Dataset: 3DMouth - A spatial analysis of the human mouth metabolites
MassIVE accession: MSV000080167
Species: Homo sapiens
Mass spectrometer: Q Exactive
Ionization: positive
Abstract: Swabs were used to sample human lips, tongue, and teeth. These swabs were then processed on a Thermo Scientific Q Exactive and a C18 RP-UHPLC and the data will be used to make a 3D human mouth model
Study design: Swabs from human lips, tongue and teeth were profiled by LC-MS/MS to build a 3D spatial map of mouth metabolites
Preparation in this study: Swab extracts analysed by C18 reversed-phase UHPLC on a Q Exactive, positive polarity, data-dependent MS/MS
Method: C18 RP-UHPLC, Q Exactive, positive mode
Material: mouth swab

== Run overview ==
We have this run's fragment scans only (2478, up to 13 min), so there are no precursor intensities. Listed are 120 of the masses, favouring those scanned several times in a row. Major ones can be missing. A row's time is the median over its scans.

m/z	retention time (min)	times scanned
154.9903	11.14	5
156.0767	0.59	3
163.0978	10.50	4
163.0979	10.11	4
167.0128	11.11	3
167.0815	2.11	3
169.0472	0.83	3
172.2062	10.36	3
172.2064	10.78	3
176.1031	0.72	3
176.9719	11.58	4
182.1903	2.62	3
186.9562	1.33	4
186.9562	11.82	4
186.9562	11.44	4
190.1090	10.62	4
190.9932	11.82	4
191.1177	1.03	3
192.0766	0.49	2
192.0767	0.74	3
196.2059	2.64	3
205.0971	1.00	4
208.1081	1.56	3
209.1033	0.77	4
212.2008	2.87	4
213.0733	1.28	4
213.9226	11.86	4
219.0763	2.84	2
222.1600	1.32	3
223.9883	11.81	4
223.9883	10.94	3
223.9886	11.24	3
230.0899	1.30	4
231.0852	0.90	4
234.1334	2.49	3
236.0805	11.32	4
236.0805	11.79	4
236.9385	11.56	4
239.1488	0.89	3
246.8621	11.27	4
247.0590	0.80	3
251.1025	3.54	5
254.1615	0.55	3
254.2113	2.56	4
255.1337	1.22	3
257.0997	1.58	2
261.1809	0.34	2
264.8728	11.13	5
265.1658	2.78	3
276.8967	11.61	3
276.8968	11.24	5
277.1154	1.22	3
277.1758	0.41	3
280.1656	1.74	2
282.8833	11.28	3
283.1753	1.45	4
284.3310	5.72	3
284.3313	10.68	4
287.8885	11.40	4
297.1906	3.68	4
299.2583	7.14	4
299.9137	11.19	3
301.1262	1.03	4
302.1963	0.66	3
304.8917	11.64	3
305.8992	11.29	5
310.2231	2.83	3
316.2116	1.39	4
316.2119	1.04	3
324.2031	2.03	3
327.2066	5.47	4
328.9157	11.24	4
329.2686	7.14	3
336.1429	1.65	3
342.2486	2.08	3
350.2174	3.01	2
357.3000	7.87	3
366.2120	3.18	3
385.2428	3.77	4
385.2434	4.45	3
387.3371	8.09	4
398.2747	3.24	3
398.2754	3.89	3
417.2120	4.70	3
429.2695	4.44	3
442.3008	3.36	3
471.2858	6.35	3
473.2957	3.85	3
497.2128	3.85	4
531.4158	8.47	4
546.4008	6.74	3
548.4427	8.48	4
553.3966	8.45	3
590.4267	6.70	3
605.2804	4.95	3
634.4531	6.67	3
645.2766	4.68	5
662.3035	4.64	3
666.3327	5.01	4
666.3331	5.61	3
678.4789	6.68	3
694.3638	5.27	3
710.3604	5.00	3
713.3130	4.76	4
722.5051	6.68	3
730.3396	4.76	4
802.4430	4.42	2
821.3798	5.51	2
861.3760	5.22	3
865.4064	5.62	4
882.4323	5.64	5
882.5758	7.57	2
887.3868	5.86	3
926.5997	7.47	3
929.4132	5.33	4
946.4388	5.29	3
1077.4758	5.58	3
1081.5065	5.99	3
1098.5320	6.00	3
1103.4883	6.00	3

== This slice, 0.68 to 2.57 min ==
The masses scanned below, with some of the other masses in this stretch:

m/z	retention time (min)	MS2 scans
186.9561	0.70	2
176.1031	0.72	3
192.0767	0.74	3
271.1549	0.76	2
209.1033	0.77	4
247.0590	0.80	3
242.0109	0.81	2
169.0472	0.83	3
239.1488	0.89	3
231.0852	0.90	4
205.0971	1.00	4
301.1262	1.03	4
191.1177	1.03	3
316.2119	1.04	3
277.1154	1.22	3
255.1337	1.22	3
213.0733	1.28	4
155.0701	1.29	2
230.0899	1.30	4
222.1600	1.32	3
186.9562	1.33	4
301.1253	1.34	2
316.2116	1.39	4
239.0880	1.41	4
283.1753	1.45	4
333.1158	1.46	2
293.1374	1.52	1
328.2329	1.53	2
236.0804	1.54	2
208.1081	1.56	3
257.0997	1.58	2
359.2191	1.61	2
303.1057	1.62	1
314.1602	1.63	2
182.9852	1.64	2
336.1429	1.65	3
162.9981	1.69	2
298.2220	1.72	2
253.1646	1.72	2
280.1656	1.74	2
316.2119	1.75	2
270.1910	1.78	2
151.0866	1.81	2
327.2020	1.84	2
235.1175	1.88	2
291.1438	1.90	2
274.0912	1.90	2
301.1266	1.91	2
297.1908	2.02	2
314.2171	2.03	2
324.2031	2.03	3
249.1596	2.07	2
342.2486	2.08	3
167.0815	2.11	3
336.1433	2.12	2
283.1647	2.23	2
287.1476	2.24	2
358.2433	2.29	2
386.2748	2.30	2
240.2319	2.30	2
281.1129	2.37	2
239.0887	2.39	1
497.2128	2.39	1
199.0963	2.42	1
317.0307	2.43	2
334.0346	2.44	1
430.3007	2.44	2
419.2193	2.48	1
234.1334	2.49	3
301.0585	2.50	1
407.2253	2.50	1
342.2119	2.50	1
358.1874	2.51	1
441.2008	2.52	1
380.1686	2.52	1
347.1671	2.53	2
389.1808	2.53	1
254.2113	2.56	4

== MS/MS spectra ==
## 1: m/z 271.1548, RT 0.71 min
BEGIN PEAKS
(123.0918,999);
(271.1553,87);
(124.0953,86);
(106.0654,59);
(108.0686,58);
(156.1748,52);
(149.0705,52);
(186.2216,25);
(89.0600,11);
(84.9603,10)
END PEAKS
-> Ion formula probably C15H19N4O+. Confidence 0.70.
Peak formulas, by exact mass: 271.1553 C15H19N4O+ (precursor); 149.0705 C8H9N2O+; 123.0918 C7H11N2+; 106.0654 C7H8N+
Candidates for C15H18N4O [M+H]+, with the chance of each: 0.45 1,3-bis(5-amino-2-methylphenyl)urea, Cc1ccc(N)cc1NC(=O)Nc1cc(N)ccc1C; 0.05 1,3-bis(3-amino-4-methylphenyl)urea, Cc1ccc(NC(=O)Nc2ccc(C)c(N)c2)cc1N; 0.03 1,3-bis(3-amino-2-methylphenyl)urea, Cc1c(N)cccc1NC(=O)Nc1cccc(N)c1C; 0.47 none of these

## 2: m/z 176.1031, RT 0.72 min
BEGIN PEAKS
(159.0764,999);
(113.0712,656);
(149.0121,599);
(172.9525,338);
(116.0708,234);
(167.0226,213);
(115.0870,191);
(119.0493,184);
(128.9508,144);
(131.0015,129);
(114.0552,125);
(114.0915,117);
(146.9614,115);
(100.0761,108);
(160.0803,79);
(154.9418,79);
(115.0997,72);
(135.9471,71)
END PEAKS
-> Tentatively Citrulline, NC(=O)NCCCC(N)C(=O)O or a related isomer (C6H13N3O3, [M+H]+). Confidence 0.58. Class: Carboxylic acids and derivatives.
Peak formulas, by exact mass: 159.0764 C6H11N2O3+ loss of NH3; 116.0708 C5H10NO2+ loss of CH4N2O; 115.0870 C5H11N2O+ loss of CH3NO2; 114.0552 C5H8NO2+ loss of CH6N2O; 113.0712 C5H9N2O+ loss of CH5NO2; 100.0761 C5H10NO+ loss of CH4N2O2
Candidates for C6H13N3O3 [M+H]+, with the chance of each: 0.48 Citrulline, NC(=O)NCCCC(N)C(=O)O; 0.52 none of these

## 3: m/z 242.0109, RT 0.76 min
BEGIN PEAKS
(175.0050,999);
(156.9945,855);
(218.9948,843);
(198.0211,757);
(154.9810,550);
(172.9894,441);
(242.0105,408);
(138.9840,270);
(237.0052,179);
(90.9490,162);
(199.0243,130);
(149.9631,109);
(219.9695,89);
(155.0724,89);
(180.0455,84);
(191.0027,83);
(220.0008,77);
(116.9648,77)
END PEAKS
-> Likely iron adduct ion: FeC8H12NO4+. Confidence 0.91.

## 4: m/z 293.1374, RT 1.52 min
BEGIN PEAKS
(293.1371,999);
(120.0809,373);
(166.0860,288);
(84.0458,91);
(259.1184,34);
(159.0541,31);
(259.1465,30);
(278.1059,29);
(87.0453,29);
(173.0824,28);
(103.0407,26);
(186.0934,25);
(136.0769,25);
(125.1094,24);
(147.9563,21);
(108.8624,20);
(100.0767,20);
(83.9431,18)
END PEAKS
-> C15H18N4NaO+; most likely C15H18N4O as [M+Na]+. No structure assigned. This ion alone may not settle the call. Confidence 0.71.
Peak formulas, by exact mass: 293.1371 C15H18N4NaO+ (precursor); 166.0860 C7H10N4O+•; 159.0541 C7H8N2NaO+; 136.0769 C8H10NO+; 120.0809 C8H10N+; 100.0767 C5H10NO+

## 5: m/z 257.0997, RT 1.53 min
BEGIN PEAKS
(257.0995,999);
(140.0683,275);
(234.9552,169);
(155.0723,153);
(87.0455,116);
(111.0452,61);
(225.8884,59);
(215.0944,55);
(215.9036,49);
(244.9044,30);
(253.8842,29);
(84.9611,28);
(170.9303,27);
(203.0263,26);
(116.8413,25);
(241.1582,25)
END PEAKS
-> The ion is C10H18NaO6+. This ion alone may not settle the call.

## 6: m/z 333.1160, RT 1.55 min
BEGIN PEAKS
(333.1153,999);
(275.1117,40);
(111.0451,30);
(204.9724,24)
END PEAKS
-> Ion formula probably C12H22NaO9+. Confidence 0.71.
Peak formulas, by exact mass: 333.1153 C12H22NaO9+ (precursor); 275.1117 C10H20NaO7+ loss of C2H2O2; 111.0451 C6H7O2+

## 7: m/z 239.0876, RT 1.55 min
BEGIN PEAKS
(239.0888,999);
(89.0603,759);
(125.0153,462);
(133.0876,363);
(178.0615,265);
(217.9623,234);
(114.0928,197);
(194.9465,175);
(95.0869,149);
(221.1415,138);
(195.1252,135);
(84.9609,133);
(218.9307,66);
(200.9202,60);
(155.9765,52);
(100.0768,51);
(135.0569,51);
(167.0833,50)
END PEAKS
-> The ion is C10H16NaO5+. This ion alone may not settle the call.

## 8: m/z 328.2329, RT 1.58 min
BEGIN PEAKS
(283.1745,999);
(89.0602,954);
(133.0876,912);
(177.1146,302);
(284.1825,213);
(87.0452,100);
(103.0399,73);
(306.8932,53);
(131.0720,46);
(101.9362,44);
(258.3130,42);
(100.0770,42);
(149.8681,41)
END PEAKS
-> Ion formula probably C14H34NO7+. Confidence 0.90. Class: Organooxygen compounds.
Peak formulas, by exact mass: 283.1745 C12H27O7+ loss of C2H7N; 177.1146 C11H15NO+•; 103.0399 C4H7O3+; 89.0602 C4H9O2+; 87.0452 C4H7O2+

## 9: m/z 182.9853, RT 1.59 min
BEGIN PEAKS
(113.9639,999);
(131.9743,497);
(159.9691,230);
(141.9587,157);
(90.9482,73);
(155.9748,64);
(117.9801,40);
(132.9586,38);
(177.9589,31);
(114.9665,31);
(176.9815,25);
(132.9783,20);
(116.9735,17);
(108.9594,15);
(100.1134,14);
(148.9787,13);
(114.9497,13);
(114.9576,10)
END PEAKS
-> Likely inorganic or metal-containing ion. Confidence 0.80.

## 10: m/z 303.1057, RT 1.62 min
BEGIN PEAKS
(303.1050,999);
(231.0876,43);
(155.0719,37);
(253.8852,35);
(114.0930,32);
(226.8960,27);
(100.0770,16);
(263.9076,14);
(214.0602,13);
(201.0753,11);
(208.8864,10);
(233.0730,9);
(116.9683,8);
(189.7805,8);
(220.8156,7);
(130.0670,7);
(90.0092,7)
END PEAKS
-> Ion formula probably C11H20NaO8+. A better scan would help confirm this.

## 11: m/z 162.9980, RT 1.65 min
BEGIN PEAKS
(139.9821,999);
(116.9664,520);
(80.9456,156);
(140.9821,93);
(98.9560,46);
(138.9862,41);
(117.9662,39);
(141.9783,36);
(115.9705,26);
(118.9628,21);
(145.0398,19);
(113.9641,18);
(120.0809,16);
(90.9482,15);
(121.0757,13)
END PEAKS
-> Likely inorganic or metal-containing ion. Confidence 0.80.

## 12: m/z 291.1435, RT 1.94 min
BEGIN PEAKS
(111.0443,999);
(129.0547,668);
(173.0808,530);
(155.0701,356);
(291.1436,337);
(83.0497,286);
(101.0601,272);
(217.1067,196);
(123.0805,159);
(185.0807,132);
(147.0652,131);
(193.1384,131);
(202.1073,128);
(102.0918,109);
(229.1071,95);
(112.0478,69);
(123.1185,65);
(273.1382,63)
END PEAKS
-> The ion is C13H23O7+. Confidence 1.00.
Peak formulas, by exact mass: 291.1436 C13H23O7+ (precursor); 229.1071 C11H17O5+ loss of C2H6O2; 217.1067 C10H17O5+ loss of C3H6O2; 185.0807 C9H13O4+; 147.0652 C6H11O4+; 129.0547 C6H9O3+; 123.0805 C8H11O+; 111.0443 C6H7O2+; 101.0601 C5H9O2+; 83.0497 C5H7O+
Candidates, with the chance of each: 0.06 O=C(CCCCC(=O)OCC1CO1)OCCOCCO as [M+H]+ (in silico); 0.05 O=C(CCCCC(=O)OCC(O)CO)OCCOCCO as [M+H-H2O]+; 0.89 none of these

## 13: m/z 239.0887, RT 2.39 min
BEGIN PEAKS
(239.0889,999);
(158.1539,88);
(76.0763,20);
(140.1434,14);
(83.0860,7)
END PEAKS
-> The ion is C10H16NaO5+. This ion alone may not settle the call.

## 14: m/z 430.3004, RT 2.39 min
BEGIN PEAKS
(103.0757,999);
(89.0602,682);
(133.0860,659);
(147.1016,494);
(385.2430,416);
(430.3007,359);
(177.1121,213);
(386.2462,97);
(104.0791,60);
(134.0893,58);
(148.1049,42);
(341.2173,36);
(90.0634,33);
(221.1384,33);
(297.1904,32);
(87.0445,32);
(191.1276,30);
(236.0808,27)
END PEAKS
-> Mass differences fit C2H7N to 385.2430. Small ions: 89.0602 C4H9O2+. Formula: undetermined. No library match.

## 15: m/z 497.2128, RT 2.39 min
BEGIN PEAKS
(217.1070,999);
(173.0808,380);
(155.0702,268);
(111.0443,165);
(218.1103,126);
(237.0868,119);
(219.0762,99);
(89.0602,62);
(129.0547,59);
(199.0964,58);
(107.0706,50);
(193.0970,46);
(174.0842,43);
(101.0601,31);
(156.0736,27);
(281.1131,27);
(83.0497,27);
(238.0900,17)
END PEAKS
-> Likely magnesium adduct ion: MgC17H37N4O9S+. Confidence 0.82.

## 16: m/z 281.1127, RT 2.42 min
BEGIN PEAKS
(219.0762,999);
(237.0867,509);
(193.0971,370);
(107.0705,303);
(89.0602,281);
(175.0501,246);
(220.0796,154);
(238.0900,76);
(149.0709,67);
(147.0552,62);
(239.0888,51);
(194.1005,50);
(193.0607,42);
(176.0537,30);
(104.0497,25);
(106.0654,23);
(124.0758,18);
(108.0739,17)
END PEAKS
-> Tentative formulas, best first: C13H17N2O5+, score 0.51. Top candidate: [M+H]+ of C13H16N2O5. Assuming C13H17N2O5+: assigned product ions: 237.0867 C11H13N2O4+, 219.0762 C11H11N2O3+, 193.0971 C10H13N2O2+, 193.0607 C9H9N2O3+, 175.0501 C9H7N2O2+, 149.0709 C8H9N2O+, 147.0552 C8H7N2O+, 107.0705 C4H11O3+, 89.0602 C4H9O2+. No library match.

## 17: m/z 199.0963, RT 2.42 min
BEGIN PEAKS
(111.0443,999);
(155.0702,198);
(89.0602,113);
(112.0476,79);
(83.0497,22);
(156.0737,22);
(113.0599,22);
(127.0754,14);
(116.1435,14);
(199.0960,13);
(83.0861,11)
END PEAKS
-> Ion formula probably C10H15O4+. Confidence 0.69.
Peak formulas, by exact mass: 199.0960 C10H15O4+ (precursor); 111.0443 C6H7O2+ loss of C4H8O2; 89.0602 C4H9O2+

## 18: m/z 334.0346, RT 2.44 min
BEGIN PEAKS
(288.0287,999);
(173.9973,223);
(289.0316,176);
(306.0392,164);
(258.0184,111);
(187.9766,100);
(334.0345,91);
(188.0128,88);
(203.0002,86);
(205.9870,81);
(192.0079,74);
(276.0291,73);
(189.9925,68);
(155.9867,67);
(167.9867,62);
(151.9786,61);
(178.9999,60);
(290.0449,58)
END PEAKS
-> Likely iron adduct ion: FeC11H18O8+. Confidence 0.80.

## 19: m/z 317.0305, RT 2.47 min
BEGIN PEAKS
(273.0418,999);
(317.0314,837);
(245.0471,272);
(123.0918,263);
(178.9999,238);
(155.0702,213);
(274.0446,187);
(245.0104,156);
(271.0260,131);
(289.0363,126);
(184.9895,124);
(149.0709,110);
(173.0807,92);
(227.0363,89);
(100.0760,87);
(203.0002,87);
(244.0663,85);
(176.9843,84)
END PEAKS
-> Mass differences fit CO to 289.0363, CO2 to 273.0418, CH2O2 to 271.0260, C5H8O4 to 184.9895. Formula: undetermined. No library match.

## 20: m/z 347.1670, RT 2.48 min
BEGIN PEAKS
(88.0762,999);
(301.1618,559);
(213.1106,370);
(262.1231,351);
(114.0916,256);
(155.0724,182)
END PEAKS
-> Mass differences fit CH2O2 to 301.1618. Small ions: 88.0762 C4H10NO+. Formula: undetermined. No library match.

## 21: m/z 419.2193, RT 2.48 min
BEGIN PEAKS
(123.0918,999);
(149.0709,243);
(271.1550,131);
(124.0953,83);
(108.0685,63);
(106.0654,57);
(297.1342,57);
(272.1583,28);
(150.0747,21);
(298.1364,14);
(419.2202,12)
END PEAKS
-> Tentatively Cc1ccc(NC(=O)NC(C)c2ccccn2)cc1NC(=O)NC(C)c1ccccn1 or a related isomer (C23H26N6O2, [M+H]+). Confidence 0.51. Class: Benzene and substituted derivatives.
Peak formulas, by exact mass: 419.2202 C23H27N6O2+ (precursor); 297.1342 C16H17N4O2+; 271.1550 C15H19N4O+; 149.0709 C8H9N2O+; 123.0918 C7H11N2+; 106.0654 C7H8N+

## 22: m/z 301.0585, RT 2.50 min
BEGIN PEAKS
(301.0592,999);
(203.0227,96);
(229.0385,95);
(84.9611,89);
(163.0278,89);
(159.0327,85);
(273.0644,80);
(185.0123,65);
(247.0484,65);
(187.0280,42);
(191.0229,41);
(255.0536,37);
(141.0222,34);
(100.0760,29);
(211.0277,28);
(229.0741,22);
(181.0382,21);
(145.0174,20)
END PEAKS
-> Likely metal adduct ion. Confidence 0.79.

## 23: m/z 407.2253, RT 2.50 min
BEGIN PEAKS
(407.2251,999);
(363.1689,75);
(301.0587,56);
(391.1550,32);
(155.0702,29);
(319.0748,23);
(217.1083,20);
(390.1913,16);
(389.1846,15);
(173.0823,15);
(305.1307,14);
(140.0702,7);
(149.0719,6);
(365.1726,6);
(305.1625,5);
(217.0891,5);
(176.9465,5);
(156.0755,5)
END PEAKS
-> Ion formula probably C17H36NaO9+. This ion alone may not settle the call.

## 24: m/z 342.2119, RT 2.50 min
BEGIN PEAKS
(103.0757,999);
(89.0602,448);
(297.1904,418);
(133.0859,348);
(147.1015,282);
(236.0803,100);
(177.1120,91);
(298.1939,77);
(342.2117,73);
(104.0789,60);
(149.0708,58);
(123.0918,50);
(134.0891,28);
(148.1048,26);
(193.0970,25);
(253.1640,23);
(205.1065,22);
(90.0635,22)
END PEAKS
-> Tentatively COCCOCCOCCOCCOCCOCCOC=O or a related isomer (C14H28O8, [M+NH4]+). Confidence 0.51.
Peak formulas, by exact mass: 342.2117 C14H32NO8+ (precursor); 297.1904 C13H29O7+ loss of CH3NO; 177.1120 C8H17O4+; 147.1015 C7H15O3+; 103.0757 C5H11O2+; 89.0602 C4H9O2+
Candidates for C14H28O8 [M+NH4]+, with the chance of each: 0.33 COCCOCCOCCOCCOCCOCCOC=O; 0.67 none of these

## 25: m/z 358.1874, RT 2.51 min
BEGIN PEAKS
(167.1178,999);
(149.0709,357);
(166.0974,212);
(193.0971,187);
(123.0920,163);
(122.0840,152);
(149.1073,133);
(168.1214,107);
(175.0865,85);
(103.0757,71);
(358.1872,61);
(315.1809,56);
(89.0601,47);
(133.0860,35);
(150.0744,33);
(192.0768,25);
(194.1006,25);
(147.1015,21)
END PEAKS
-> C18H24N5O3+; most likely C18H23N5O3 as [M+H]+. No structure assigned. Confidence 0.86.
Peak formulas, by exact mass: 358.1872 C18H24N5O3+ (precursor); 315.1809 C17H23N4O2+ loss of HNCO; 193.0971 C10H13N2O2+; 175.0865 C10H11N2O+; 167.1178 C9H15N2O+; 166.0974 C8H12N3O+; 149.1073 C9H13N2+; 149.0709 C8H9N2O+; 123.0920 C7H11N2+; 122.0840 C7H10N2+•; 103.0757 C5H11O2+

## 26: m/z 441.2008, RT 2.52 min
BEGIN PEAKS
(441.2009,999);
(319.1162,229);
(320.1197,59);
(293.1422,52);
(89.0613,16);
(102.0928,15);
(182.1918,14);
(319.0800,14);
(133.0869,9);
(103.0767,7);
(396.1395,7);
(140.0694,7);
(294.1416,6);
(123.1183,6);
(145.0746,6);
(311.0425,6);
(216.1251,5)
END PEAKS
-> Elutes with scan 21, and together they fit one molecule, C23H26N6O2, as [M+H]+ there and [M+Na]+ here. Tentatively Cc1ccc(NC(=O)NC(C)c2ccccn2)cc1NC(=O)NC(C)c1ccccn1 or a related isomer (C23H26N6O2, [M+Na]+). Confidence 0.50. Class: Benzene and substituted derivatives. This ion alone may not settle the call.
Peak formulas, by exact mass: 441.2009 C23H26N6NaO2+ (precursor); 319.1162 C16H16N4NaO2+

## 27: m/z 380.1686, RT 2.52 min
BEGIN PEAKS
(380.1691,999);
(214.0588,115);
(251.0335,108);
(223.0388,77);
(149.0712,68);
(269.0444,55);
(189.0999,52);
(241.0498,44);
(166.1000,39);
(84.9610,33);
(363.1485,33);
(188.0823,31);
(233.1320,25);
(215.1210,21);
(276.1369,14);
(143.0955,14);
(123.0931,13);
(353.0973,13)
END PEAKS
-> Elutes with scan 25, and the two masses fit one molecule, C18H23N5O3, as [M+H]+ there and [M+Na]+ here. The ion is then C18H23N5NaO3+.
Peak formulas, by exact mass: 380.1691 C18H23N5NaO3+ (precursor); 214.0588 C9H9N3NaO2+; 188.0823 C10H10N3O+; 166.1000 C10H14O2+•; 149.0712 C8H9N2O+

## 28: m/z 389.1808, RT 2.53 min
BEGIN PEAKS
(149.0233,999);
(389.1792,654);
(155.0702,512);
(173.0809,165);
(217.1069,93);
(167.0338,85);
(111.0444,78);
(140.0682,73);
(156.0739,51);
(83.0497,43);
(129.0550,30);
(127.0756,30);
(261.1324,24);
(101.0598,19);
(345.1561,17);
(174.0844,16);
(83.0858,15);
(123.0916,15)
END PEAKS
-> Tentatively 1,4,7,14,17-pentaoxacyclotricosane-8,13,18,23-tetrone, O=C1CCCCC(=O)OCCOC(=O)CCCCC(=O)OCCOCCO1 (C18H28O9, [M+H]+). Confidence 0.63.
Peak formulas, by exact mass: 389.1792 C18H29O9+ (precursor); 217.1069 C10H17O5+; 167.0338 C8H7O4+; 149.0233 C8H5O3+; 111.0444 C6H7O2+; 83.0497 C5H7O+
Candidates for C18H28O9 [M+H]+, with the chance of each: 0.63 1,4,7,14,17-pentaoxacyclotricosane-8,13,18,23-tetrone, O=C1CCCCC(=O)OCCOC(=O)CCCCC(=O)OCCOCCO1; 0.37 none of these

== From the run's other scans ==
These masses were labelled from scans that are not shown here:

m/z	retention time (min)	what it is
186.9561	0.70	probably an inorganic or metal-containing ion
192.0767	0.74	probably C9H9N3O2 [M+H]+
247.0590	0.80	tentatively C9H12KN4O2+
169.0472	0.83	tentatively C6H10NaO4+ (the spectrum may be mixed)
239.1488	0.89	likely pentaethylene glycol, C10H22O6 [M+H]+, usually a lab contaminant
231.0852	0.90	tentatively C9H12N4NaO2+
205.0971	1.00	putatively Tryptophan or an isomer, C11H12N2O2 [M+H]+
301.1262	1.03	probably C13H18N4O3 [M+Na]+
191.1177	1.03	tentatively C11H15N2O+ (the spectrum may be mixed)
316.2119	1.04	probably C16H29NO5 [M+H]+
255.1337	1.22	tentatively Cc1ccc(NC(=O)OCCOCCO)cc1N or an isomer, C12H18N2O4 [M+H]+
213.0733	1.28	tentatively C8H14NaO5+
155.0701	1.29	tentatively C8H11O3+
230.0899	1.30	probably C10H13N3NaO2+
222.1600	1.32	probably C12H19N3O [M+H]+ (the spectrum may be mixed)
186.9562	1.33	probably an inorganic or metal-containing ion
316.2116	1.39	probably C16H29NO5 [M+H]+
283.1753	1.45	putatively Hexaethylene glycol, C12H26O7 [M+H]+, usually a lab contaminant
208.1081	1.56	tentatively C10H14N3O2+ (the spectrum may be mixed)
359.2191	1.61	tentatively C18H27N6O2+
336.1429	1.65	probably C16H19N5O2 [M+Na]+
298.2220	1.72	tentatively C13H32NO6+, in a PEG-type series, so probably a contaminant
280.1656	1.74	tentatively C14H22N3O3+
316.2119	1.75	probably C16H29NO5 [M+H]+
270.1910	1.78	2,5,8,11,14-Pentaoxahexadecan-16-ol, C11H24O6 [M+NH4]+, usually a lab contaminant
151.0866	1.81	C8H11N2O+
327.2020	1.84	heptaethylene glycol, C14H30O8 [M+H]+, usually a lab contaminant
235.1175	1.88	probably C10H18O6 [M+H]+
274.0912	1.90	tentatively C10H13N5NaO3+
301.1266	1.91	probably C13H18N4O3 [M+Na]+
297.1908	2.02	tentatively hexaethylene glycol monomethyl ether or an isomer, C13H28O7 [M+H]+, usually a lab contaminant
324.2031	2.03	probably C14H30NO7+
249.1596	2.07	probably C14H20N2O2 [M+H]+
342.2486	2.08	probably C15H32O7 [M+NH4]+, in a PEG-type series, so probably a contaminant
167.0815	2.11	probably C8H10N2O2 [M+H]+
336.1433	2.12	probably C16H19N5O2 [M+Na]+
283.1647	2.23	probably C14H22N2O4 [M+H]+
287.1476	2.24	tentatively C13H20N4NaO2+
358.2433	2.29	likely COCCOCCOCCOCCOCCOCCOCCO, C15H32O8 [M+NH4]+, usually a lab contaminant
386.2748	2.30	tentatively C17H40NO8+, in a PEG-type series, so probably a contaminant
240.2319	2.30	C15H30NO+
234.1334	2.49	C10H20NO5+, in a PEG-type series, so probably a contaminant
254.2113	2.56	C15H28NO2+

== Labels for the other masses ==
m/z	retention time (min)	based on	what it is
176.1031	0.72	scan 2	tentatively Citrulline or an isomer, C6H13N3O3 [M+H]+
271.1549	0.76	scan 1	tentatively C15H19N4O+
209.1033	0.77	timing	probably [M+NH4]+ of the molecule that gives 192.0767 (C9H9N3O2)
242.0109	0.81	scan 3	probably an iron adduct ion
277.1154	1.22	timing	probably [M+Na]+ of the molecule that gives 255.1337 (tentatively Cc1ccc(NC(=O)OCCOCCO)cc1N or an isomer)
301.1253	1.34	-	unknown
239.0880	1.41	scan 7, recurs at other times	probably C10H16NaO5+ (perhaps background, or a peak's tail)
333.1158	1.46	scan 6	tentatively C12H22NaO9+
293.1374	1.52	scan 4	probably C15H18N4O [M+Na]+
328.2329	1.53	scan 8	tentatively C14H34NO7+
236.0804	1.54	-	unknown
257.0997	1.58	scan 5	probably C10H18NaO6+
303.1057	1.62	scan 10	tentatively C11H20NaO8+
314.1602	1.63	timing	probably [M+H]+ of the molecule that gives 336.1429 (C16H19N5O2)
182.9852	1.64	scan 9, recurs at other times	probably an inorganic or metal-containing ion (perhaps background, or a peak's tail)
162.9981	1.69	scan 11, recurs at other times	probably an inorganic or metal-containing ion (perhaps background, or a peak's tail)
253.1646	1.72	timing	probably [M+H]+ of the molecule that gives 270.1910 (2,5,8,11,14-Pentaoxahexadecan-16-ol), usually a lab contaminant
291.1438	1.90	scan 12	C13H23O7+
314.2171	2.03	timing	probably [M+NH4]+ of the molecule that gives 297.1908 (tentatively hexaethylene glycol monomethyl ether or an isomer), usually a lab contaminant
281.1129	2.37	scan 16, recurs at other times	unknown (perhaps background, or a peak's tail)
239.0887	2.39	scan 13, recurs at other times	probably C10H16NaO5+ (perhaps background, or a peak's tail)
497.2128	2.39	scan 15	probably a magnesium adduct ion
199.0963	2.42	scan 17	tentatively C10H15O4+
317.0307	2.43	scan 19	unknown
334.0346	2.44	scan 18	probably an iron adduct ion
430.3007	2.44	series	probably an ethoxylated polymer, in a series with steps of C2H4O
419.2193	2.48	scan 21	tentatively Cc1ccc(NC(=O)NC(C)c2ccccn2)cc1NC(=O)NC(C)c1ccccn1 or an isomer, C23H26N6O2 [M+H]+
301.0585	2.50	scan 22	probably a metal adduct ion
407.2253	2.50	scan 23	tentatively C17H36NaO9+
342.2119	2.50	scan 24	tentatively COCCOCCOCCOCCOCCOCCOC=O or an isomer, C14H28O8 [M+NH4]+, usually a lab contaminant
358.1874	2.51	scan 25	probably C18H23N5O3 [M+H]+
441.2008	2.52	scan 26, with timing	probably [M+Na]+ of the molecule that gives 419.2193 (C23H26N6O2)
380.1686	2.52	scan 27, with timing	probably [M+Na]+ of the molecule that gives 358.1874 (C18H23N5O3)
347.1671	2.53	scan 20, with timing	probably [M+Na]+ of the molecule that gives 342.2119 (tentatively COCCOCCOCCOCCOCCOCCOC=O or an isomer), usually a lab contaminant
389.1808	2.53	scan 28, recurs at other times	tentatively 1,4,7,14,17-pentaoxacyclotricosane-8,13,18,23-tetrone, C18H28O9 [M+H]+, usually a lab contaminant (perhaps background, or a peak's tail)

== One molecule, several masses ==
- At 0.74 min, 2 masses probably come from one molecule, C9H9N3O2: 192.0767 [M+H]+ and 209.1033 [M+NH4]+.
- At 1.22 min, 2 masses probably come from one molecule, tentatively Cc1ccc(NC(=O)OCCOCCO)cc1N or an isomer (C12H18N2O4): 255.1337 [M+H]+ and 277.1154 [M+Na]+.
- At 1.65 min, 2 masses probably come from one molecule, C16H19N5O2: 336.1429 [M+Na]+ and 314.1602 [M+H]+.
- At 1.78 min, 2 masses probably come from one molecule, 2,5,8,11,14-Pentaoxahexadecan-16-ol (C11H24O6), usually a lab contaminant: 270.1910 [M+NH4]+ and 253.1646 [M+H]+.
- At 2.02 min, 2 masses probably come from one molecule, tentatively hexaethylene glycol monomethyl ether or an isomer (C13H28O7), usually a lab contaminant: 297.1908 [M+H]+ and 314.2171 [M+NH4]+.
- At 2.48 min, 2 masses probably come from one molecule, tentatively Cc1ccc(NC(=O)NC(C)c2ccccn2)cc1NC(=O)NC(C)c1ccccn1 or an isomer (C23H26N6O2): 419.2193 [M+H]+ and 441.2008 [M+Na]+.
- At 2.50 min, 2 masses probably come from one molecule, tentatively COCCOCCOCCOCCOCCOCCOC=O or an isomer (C14H28O8), usually a lab contaminant: 342.2119 [M+NH4]+ and 347.1671 [M+Na]+.
- At 2.51 min, 2 masses probably come from one molecule, C18H23N5O3: 358.1874 [M+H]+ and 380.1686 [M+Na]+.